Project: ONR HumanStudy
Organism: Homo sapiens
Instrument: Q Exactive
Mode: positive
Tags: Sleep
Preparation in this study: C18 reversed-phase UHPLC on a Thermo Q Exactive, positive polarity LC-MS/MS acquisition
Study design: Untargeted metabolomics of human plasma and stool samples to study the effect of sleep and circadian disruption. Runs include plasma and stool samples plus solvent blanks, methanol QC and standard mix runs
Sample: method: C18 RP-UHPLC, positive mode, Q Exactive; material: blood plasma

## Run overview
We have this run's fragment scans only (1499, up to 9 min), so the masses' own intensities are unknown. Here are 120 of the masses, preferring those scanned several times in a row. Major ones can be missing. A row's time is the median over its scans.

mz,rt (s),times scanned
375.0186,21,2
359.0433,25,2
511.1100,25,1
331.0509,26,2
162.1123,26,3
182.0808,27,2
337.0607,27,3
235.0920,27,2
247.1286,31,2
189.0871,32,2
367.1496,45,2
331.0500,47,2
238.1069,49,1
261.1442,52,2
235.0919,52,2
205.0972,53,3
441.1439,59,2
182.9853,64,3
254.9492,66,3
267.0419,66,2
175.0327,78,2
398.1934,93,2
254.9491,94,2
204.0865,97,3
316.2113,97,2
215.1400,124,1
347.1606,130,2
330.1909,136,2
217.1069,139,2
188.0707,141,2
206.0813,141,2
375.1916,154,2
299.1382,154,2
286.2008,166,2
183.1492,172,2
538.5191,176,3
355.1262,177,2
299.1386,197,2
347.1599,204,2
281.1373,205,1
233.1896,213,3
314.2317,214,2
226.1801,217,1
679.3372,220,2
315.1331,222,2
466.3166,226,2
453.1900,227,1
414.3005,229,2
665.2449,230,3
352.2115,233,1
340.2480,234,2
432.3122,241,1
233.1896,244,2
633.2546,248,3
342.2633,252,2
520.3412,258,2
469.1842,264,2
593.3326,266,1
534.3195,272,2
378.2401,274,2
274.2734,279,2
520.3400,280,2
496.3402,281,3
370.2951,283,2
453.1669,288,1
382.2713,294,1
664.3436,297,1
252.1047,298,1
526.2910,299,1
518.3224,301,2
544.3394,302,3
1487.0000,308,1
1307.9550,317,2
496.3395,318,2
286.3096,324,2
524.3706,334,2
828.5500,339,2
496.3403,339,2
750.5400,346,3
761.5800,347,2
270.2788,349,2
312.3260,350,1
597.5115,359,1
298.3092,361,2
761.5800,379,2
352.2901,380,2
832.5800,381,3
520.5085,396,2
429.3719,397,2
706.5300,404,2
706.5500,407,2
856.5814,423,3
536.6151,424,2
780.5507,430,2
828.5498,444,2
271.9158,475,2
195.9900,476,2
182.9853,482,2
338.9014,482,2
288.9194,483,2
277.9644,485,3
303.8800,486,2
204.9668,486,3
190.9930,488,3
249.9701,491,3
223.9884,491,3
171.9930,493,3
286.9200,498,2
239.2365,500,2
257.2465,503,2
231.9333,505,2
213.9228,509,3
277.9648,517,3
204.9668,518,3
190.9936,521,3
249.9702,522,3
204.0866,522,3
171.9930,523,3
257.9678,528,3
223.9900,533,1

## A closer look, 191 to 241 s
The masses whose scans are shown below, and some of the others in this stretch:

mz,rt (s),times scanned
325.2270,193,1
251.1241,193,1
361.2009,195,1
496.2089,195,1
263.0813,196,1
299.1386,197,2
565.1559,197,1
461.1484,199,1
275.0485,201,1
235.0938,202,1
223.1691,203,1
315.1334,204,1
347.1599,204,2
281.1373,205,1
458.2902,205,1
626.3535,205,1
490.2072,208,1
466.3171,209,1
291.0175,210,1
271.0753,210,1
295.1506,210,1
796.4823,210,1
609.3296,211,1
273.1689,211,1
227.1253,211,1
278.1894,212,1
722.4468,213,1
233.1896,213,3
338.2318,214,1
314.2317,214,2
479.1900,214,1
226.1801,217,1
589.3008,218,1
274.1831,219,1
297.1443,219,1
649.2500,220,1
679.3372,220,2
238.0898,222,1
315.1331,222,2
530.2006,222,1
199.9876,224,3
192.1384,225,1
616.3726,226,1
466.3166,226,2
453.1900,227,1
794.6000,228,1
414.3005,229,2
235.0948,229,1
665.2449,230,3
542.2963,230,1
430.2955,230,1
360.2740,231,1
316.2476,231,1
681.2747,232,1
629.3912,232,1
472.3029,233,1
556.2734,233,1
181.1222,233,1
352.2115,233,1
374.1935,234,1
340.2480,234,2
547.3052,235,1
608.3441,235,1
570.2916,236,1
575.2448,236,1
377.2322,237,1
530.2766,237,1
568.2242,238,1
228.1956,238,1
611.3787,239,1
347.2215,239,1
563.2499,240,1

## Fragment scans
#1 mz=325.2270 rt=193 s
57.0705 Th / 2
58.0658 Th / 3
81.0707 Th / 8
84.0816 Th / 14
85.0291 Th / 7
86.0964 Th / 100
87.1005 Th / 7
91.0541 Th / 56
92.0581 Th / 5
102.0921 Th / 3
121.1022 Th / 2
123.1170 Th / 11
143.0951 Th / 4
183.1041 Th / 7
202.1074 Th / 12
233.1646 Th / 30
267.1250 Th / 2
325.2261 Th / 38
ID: Level 3: C21H29N2O | [M]+ | Denatonium or isomer | CC[N+](CC)(CC(=O)Nc1c(C)cccc1C)Cc1ccccc1.
Annotated peaks: 58.0658 = C3H8N+; 84.0816 = C5H10N+; 86.0964 = C5H12N+; 91.0541 = C7H7+; 233.1646 = C14H21N2O+ loss of C7H8; 325.2261 = precursor

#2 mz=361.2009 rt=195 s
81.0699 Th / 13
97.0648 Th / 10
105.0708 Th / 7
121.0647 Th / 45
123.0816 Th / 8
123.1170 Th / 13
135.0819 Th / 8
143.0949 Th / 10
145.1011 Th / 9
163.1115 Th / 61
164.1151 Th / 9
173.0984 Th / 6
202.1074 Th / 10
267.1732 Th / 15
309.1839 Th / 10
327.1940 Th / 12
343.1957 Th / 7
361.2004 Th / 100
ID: [M+H]+ of C21H28O5. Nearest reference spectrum Cortisone, CC12CCC(=O)C=C1CCC1C2C(=O)CC2(C)C1CCC2(O)C(=O)CO; the fit is partial, so an isomer is as likely. (Steroids and steroid derivatives).
Annotated peaks: 81.0699 = C6H9+; 97.0648 = C6H9O+; 105.0708 = C8H9+; 121.0647 = C8H9O+; 145.1011 = C11H13+; 163.1115 = C11H15O+; 267.1732 = C19H23O+ loss of C2H6O4; 361.2004 = precursor

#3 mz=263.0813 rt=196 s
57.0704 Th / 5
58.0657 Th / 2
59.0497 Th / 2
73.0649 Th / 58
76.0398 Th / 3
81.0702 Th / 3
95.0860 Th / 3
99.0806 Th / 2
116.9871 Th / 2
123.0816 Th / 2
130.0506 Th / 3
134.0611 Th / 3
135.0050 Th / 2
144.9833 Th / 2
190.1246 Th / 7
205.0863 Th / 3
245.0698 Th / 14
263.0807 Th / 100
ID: The ion is best explained as C16H11N2O2+.
Annotated peaks: 245.0698 = C16H9N2O+ loss of H2O; 263.0807 = precursor

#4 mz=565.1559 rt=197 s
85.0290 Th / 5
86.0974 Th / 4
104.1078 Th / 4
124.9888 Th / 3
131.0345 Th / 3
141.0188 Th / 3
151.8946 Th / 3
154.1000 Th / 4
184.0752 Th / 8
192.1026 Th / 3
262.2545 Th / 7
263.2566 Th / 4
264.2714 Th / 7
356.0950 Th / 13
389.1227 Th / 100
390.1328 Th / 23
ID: Ion C26H29O14+, likely [M+H]+ of C26H28O14; structure open. Class: Flavonoids.
Annotated peaks: 85.0290 = C4H5O2+; 389.1227 = C20H21O8+; 390.1328 = C20H22O8+•

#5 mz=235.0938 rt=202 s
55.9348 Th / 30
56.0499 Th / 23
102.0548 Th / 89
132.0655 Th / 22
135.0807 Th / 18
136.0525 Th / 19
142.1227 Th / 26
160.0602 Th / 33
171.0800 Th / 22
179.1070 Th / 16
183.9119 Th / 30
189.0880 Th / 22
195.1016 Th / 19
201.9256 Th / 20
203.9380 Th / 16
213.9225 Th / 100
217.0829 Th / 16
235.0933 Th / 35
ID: The ion is C8H15N2O6+.

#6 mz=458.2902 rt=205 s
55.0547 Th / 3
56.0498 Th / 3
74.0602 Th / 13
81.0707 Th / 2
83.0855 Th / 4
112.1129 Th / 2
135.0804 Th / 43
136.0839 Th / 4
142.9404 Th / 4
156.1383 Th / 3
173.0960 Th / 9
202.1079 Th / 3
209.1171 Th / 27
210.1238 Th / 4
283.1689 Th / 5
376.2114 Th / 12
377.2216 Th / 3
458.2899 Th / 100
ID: Ion C27H40NO5+, likely [M+H]+ of C27H39NO5; structure open. Class: Benzene and substituted derivatives.
Annotated peaks: 55.0547 = C4H7+; 56.0498 = C3H6N+; 74.0602 = C3H8NO+; 81.0707 = C6H9+; 83.0855 = C6H11+; 112.1129 = C7H14N+; 135.0804 = C9H11O+; 156.1383 = C9H18NO+; 173.0960 = C12H13O+; 202.1079 = C9H16NO4+; 209.1171 = C12H17O3+; 283.1689 = C19H23O2+; 376.2114 = C21H30NO5+ loss of C6H10; 458.2899 = precursor
Structure candidates for C27H39NO5 [M+H]+, most likely first: 0.22 CC(C)(c1ccc(OCC(O)CO)cc1)c1ccc(OCC(O)CNC2CCCCC2)cc1 (in silico); 0.78 something else

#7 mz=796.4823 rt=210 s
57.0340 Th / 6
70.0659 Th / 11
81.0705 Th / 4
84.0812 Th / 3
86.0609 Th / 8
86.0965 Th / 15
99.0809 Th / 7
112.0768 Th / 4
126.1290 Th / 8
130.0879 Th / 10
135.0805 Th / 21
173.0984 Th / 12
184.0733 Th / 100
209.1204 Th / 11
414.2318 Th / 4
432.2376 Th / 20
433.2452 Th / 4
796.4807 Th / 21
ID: By mass alone: 99.0809 C6H11O+, 86.0965 C5H12N+, 86.0609 C4H8NO+, 70.0659 C4H8N+, 57.0340 C3H5O+. No confident formula. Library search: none.

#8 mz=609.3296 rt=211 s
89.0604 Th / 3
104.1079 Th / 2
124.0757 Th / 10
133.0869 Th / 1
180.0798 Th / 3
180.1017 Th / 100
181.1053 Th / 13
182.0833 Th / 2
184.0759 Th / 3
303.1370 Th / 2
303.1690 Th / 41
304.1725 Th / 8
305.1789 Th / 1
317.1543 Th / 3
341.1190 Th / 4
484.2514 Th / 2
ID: Ion C33H45N4O7+, likely [M+H]+ of C33H44N4O7; structure open. Class: Tetrapyrroles and derivatives.
Annotated peaks: 124.0757 = C7H10NO+; 180.1017 = C10H14NO2+; 303.1690 = C17H23N2O3+

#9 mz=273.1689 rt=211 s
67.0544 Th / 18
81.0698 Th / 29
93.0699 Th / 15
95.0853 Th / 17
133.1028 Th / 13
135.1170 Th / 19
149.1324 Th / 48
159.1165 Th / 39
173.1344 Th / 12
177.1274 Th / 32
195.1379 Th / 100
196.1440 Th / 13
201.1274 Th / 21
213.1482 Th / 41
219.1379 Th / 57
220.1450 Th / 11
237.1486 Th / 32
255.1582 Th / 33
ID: Ion C14H25O5+, likely [M+H]+ of C14H24O5; structure open.
Annotated peaks: 67.0544 = C5H7+; 81.0698 = C6H9+; 93.0699 = C7H9+; 95.0853 = C7H11+; 135.1170 = C10H15+; 149.1324 = C11H17+; 159.1165 = C12H15+; 177.1274 = C12H17O+; 195.1379 = C12H19O2+ loss of C2H6O3; 201.1274 = C14H17O+; 213.1482 = C12H21O3+ loss of C2H4O2; 219.1379 = C14H19O2+ loss of 3 H2O; 220.1450 = C14H20O2+•; 237.1486 = C14H21O3+ loss of 2 H2O; 255.1582 = C14H23O4+ loss of H2O
Structure candidates for C14H24O5 [M+H]+, most likely first: 0.34 8-[5-(carboxymethyl)oxolan-2-yl]octanoic acid, O=C(O)CCCCCCCC1CCC(CC(=O)O)O1; 0.66 something else

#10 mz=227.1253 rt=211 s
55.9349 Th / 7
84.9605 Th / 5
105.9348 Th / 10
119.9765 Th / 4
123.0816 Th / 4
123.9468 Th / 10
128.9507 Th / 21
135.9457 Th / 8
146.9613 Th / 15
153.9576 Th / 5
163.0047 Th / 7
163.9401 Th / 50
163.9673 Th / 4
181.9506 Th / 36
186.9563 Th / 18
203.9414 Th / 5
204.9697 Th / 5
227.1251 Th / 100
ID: Reads as inorganic or metal-containing ion.

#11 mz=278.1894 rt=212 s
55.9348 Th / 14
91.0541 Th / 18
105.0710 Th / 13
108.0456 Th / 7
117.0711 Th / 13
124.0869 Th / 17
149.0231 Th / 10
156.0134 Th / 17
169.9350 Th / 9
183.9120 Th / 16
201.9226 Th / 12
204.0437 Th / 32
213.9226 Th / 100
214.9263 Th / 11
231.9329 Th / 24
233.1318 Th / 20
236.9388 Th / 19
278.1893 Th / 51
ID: The ion is C20H24N+. Much of the strong signal is not assigned to this ion.

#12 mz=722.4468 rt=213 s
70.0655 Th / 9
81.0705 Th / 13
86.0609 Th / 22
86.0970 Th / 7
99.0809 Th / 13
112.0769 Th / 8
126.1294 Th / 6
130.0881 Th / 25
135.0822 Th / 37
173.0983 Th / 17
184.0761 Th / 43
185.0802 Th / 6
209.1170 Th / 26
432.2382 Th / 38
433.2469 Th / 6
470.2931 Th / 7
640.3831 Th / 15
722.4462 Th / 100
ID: By mass alone: 99.0809 C6H11O+, 86.0970 C5H12N+, 86.0609 C4H8NO+, 81.0705 C6H9+, 70.0655 C4H8N+. Commonly read as 70.0655 (proline immonium), though other structures fit. No confident formula. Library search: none.

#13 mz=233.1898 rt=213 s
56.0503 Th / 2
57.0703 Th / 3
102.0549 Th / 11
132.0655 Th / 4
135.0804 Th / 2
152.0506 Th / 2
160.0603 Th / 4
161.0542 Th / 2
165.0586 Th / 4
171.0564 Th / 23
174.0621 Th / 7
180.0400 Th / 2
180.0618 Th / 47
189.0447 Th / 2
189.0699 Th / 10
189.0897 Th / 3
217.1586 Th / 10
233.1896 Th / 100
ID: Ion formula probably C16H25O+. This spectrum alone may not be enough to confirm it.

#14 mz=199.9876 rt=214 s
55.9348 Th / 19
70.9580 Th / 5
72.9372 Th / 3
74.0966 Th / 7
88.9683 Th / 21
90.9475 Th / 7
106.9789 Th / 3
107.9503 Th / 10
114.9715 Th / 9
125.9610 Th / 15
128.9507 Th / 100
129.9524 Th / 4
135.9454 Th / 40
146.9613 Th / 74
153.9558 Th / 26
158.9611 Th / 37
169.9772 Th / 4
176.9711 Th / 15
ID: Reads as inorganic or metal-containing ion.

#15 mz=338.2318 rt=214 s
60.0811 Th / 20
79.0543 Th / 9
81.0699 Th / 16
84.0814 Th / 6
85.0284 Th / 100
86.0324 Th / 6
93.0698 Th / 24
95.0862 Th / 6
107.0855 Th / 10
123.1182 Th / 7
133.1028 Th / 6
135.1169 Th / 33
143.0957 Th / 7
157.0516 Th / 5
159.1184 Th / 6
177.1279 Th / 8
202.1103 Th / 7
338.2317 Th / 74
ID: Ion C19H32NO4+, likely [M+H]+ of C19H31NO4; structure open.
Annotated peaks: 60.0811 = C3H10N+; 79.0543 = C6H7+; 81.0699 = C6H9+; 84.0814 = C5H10N+; 85.0284 = C4H5O2+; 93.0698 = C7H9+; 95.0862 = C7H11+; 107.0855 = C8H11+; 135.1169 = C10H15+; 177.1279 = C12H17O+; 338.2317 = precursor

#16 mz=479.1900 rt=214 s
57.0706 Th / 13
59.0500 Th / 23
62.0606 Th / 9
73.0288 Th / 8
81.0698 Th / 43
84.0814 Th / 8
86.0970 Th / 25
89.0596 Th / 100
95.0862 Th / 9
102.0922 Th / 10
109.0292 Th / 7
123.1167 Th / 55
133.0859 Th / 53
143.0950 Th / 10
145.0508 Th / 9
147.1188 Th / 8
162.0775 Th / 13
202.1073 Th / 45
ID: By mass alone: 123.1167 C9H15+, 109.0292 C6H5O2+, 102.0922 C5H12NO+, 95.0862 C7H11+, 89.0596 C4H9O2+, 86.0970 C5H12N+, 84.0814 C5H10N+, 81.0698 C6H9+, 73.0288 C3H5O2+, 62.0606 C2H8NO+, 59.0500 C3H7O+, 57.0706 C4H9+. Commonly read as 89.0596 (polyethylene glycol unit), though other structures fit. No confident formula. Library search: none.

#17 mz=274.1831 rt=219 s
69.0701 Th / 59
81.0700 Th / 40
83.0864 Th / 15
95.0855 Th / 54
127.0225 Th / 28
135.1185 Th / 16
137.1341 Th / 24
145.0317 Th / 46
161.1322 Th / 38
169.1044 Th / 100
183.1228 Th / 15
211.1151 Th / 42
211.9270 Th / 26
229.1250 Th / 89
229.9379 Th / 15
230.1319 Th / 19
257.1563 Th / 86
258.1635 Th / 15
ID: The ion is C14H28NO2S+.
Annotated peaks: 69.0701 = C5H9+; 81.0700 = C6H9+; 83.0864 = C6H11+; 95.0855 = C7H11+; 145.0317 = C6H9O2S+; 161.1322 = C12H17+; 169.1044 = C10H17S+; 211.1151 = C12H19OS+; 229.1250 = C12H21O2S+ loss of C2H7N; 257.1563 = C14H25O2S+ loss of NH3

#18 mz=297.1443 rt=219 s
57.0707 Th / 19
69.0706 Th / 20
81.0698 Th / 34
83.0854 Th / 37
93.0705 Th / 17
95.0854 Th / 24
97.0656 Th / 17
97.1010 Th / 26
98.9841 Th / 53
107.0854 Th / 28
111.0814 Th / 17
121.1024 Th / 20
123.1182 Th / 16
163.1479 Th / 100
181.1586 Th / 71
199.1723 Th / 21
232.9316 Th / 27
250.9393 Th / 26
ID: Ion C12H26O6P+, likely [M+H]+ of C12H25O6P; structure open.
Annotated peaks: 57.0707 = C4H9+; 69.0706 = C5H9+; 81.0698 = C6H9+; 83.0854 = C6H11+; 93.0705 = C7H9+; 95.0854 = C7H11+; 97.0656 = C6H9O+; 97.1010 = C7H13+; 98.9841 = H4O4P+; 107.0854 = C8H11+; 163.1479 = C12H19+
Structure candidates for C12H25O6P [M+H]+, most likely first: 0.45 12-phosphonooxydodecanoic acid, O=C(O)CCCCCCCCCCCOP(=O)(O)O; 0.55 something else

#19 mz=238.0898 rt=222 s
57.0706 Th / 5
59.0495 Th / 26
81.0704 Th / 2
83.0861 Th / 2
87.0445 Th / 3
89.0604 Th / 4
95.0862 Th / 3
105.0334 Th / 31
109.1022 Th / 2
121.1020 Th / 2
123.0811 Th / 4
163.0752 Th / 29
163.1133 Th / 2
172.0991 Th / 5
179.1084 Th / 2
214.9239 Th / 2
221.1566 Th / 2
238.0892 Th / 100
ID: Ion formula probably C12H16NO2S+. This spectrum alone may not be enough to confirm it.
Annotated peaks: 57.0706 = C4H9+; 59.0495 = C3H7O+; 81.0704 = C6H9+; 83.0861 = C6H11+; 87.0445 = C4H7O2+; 95.0862 = C7H11+; 105.0334 = C7H5O+; 121.1020 = C9H13+; 123.0811 = C8H11O+; 163.0752 = C10H11O2+ loss of C2H5NS; 238.0892 = precursor

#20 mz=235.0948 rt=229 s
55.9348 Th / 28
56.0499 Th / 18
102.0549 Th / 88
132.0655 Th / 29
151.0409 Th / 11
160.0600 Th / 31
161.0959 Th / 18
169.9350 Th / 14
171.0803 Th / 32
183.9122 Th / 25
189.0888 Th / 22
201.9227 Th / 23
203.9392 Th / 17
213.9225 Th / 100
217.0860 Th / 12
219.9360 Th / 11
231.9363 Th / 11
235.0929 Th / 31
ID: Ion formula probably C13H15O4+. This spectrum alone may not be enough to confirm it. Much of the strong signal is not assigned to this ion.

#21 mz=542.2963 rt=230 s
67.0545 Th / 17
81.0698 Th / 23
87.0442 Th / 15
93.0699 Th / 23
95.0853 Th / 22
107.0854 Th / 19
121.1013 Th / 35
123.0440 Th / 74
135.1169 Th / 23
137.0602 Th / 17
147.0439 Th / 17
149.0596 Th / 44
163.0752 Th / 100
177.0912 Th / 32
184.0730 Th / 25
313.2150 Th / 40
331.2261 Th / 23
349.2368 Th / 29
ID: By mass alone: 135.1169 C10H15+, 121.1013 C9H13+, 107.0854 C8H11+, 95.0853 C7H11+, 93.0699 C7H9+, 87.0442 C4H7O2+, 81.0698 C6H9+, 67.0545 C5H7+. Formula candidates: C27H44NO10+ 0.31. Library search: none.

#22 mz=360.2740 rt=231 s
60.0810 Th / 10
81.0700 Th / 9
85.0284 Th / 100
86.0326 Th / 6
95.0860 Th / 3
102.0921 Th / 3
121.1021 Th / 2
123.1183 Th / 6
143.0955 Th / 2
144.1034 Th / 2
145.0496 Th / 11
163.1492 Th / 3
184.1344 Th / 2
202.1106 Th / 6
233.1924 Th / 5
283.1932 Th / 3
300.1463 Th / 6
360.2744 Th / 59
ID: Fragments are those of a acylcarnitine. Mass fits CAR 12:0;O, C19H37NO5, as [M+H]+. The places of the oxygens and of any double bond are not determined.
Annotated peaks: 60.0810 = C3H10N+; 81.0700 = C6H9+; 85.0284 = C4H5O2+; 145.0496 = C6H9O4+; 360.2744 = precursor

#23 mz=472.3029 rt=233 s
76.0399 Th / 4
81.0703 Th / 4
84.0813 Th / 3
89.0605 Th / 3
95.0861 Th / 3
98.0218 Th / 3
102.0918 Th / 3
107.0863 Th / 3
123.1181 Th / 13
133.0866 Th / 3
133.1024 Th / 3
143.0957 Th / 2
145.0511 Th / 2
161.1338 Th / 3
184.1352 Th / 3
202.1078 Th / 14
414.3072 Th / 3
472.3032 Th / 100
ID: [M+Na]+ of C26H43NO5: Glycoursodeoxycholic acid, CC(CCC(=O)NCC(=O)O)C1CCC2C3C(O)CC4CC(O)CCC4(C)C3CCC12C, or an isomer much like it. Class: Steroids and steroid derivatives. This ion alone may not settle the call.
Annotated peaks: 76.0399 = C2H6NO2+; 81.0703 = C6H9+; 84.0813 = C5H10N+; 95.0861 = C7H11+; 98.0218 = C2H5NNaO2+; 102.0918 = C5H12NO+; 107.0863 = C8H11+; 202.1078 = C9H16NO4+; 472.3032 = precursor

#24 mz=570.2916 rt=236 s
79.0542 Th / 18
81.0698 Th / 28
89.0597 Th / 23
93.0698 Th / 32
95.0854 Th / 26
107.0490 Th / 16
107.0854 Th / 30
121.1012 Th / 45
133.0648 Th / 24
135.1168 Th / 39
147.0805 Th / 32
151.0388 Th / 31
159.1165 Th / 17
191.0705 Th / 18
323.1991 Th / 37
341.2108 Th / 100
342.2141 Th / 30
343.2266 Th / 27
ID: Ion C28H44NO11+, likely [M+NH4]+ of C28H40O11; structure open.
Annotated peaks: 79.0542 = C6H7+; 81.0698 = C6H9+; 89.0597 = C4H9O2+; 93.0698 = C7H9+; 95.0854 = C7H11+; 107.0490 = C7H7O+; 107.0854 = C8H11+; 121.1012 = C9H13+; 133.0648 = C9H9O+; 135.1168 = C10H15+; 147.0805 = C10H11O+; 151.0388 = C8H7O3+; 159.1165 = C12H15+; 191.0705 = C11H11O3+; 341.2108 = C22H29O3+; 343.2266 = C22H31O3+

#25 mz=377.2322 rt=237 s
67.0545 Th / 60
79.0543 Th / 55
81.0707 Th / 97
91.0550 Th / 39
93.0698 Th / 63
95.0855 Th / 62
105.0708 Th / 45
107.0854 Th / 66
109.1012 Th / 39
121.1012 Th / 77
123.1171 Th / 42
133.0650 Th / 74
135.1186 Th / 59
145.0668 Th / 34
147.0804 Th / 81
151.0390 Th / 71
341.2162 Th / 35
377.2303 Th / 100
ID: The ion is C22H33O5+.
Annotated peaks: 67.0545 = C5H7+; 79.0543 = C6H7+; 81.0707 = C6H9+; 91.0550 = C7H7+; 93.0698 = C7H9+; 95.0855 = C7H11+; 107.0854 = C8H11+; 109.1012 = C8H13+; 121.1012 = C9H13+; 123.1171 = C9H15+; 133.0650 = C9H9O+; 147.0804 = C10H11O+; 151.0390 = C8H7O3+; 377.2303 = precursor

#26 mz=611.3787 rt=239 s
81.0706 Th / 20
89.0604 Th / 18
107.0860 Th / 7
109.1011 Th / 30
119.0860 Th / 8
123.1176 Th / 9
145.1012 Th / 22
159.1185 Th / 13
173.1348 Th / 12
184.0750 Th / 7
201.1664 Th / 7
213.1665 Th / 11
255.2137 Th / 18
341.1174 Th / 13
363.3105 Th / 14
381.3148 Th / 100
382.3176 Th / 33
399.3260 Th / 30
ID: The ion is C33H55O10+.
Annotated peaks: 81.0706 = C6H9+; 89.0604 = C4H9O2+; 107.0860 = C8H11+; 109.1011 = C8H13+; 119.0860 = C9H11+; 123.1176 = C9H15+; 145.1012 = C11H13+; 363.3105 = C20H43O5+; 381.3148 = C27H41O+; 399.3260 = C27H43O2+

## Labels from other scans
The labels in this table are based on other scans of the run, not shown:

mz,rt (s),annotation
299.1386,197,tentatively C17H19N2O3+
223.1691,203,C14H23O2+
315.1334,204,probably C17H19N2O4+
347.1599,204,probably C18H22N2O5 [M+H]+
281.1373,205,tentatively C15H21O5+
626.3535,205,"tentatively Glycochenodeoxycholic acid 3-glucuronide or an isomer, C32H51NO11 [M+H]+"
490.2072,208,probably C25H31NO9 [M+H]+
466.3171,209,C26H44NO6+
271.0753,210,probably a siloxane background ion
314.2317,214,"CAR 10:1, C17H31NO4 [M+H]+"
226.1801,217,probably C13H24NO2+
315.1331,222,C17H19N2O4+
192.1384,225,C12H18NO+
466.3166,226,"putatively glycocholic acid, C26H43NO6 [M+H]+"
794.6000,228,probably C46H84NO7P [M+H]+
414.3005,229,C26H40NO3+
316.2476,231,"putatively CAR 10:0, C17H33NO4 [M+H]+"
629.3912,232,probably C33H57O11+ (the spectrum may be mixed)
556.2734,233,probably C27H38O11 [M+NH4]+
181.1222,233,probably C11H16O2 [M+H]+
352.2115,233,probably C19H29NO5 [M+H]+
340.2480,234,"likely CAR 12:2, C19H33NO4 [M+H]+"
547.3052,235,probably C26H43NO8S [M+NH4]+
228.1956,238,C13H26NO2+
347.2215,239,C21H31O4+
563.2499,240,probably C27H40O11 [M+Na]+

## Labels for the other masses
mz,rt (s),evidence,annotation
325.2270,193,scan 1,"tentatively Denatonium or an isomer, C21H29N2O [M]+, usually a lab contaminant"
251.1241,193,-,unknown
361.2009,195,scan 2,"tentatively Cortisone or an isomer, C21H28O5 [M+H]+"
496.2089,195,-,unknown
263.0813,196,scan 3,C16H11N2O2+
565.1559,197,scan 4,probably C26H28O14 [M+H]+
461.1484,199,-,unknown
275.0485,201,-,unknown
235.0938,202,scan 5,probably C8H15N2O6+
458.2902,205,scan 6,probably C27H39NO5 [M+H]+
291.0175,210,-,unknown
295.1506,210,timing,probably [M+Na]+ of the molecule that gives 273.1689 (C14H24O5)
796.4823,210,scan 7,unknown
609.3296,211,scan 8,probably C33H44N4O7 [M+H]+
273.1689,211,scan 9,probably C14H24O5 [M+H]+
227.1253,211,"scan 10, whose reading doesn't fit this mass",unknown
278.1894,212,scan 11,probably C20H24N+ (the spectrum may be mixed)
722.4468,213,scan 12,unknown
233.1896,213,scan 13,tentatively C16H25O+
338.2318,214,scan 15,probably C19H31NO4 [M+H]+
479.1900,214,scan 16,unknown
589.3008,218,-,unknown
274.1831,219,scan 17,C14H28NO2S+
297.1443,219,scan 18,probably C12H25O6P [M+H]+
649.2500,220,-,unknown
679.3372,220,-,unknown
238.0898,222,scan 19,tentatively C12H16NO2S+
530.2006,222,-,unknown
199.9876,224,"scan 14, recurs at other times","probably an inorganic or metal-containing ion (perhaps background, or a peak's tail)"
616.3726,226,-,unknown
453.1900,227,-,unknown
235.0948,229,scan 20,tentatively C13H15O4+ (the spectrum may be mixed)
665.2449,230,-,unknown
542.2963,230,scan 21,unknown
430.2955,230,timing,probably [M+H-2H2O]+ of the molecule that gives 466.3166 (putatively glycocholic acid)
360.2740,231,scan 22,"CAR 12:0;O, C19H37NO5 [M+H]+"
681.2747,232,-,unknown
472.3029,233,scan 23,"likely Glycoursodeoxycholic acid or an isomer, C26H43NO5 [M+Na]+"
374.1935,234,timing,probably [M+Na]+ of the molecule that gives 352.2115 (C19H29NO5)
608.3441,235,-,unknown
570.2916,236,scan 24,probably C28H40O11 [M+NH4]+
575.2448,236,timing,probably [M+Na]+ of the molecule that gives 570.2916 (C28H40O11)
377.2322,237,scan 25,C22H33O5+
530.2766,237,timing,probably [M+H]+ of the molecule that gives 547.3052 (C26H43NO8S)
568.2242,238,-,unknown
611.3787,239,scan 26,C33H55O10+

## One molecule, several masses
- At 211 s, 2 masses probably come from one molecule, C14H24O5: 273.1689 [M+H]+ and 295.1506 [M+Na]+.
- At 226 s, 2 masses probably come from one molecule, putatively glycocholic acid (C26H43NO6): 466.3166 [M+H]+ and 430.2955 [M+H-2H2O]+.
- At 233 s, 2 masses probably come from one molecule, C19H29NO5: 352.2115 [M+H]+ and 374.1935 [M+Na]+.
- At 235 s, 2 masses probably come from one molecule, C26H43NO8S: 547.3052 [M+NH4]+ and 530.2766 [M+H]+.
- At 236 s, 2 masses probably come from one molecule, C28H40O11: 570.2916 [M+NH4]+ and 575.2448 [M+Na]+.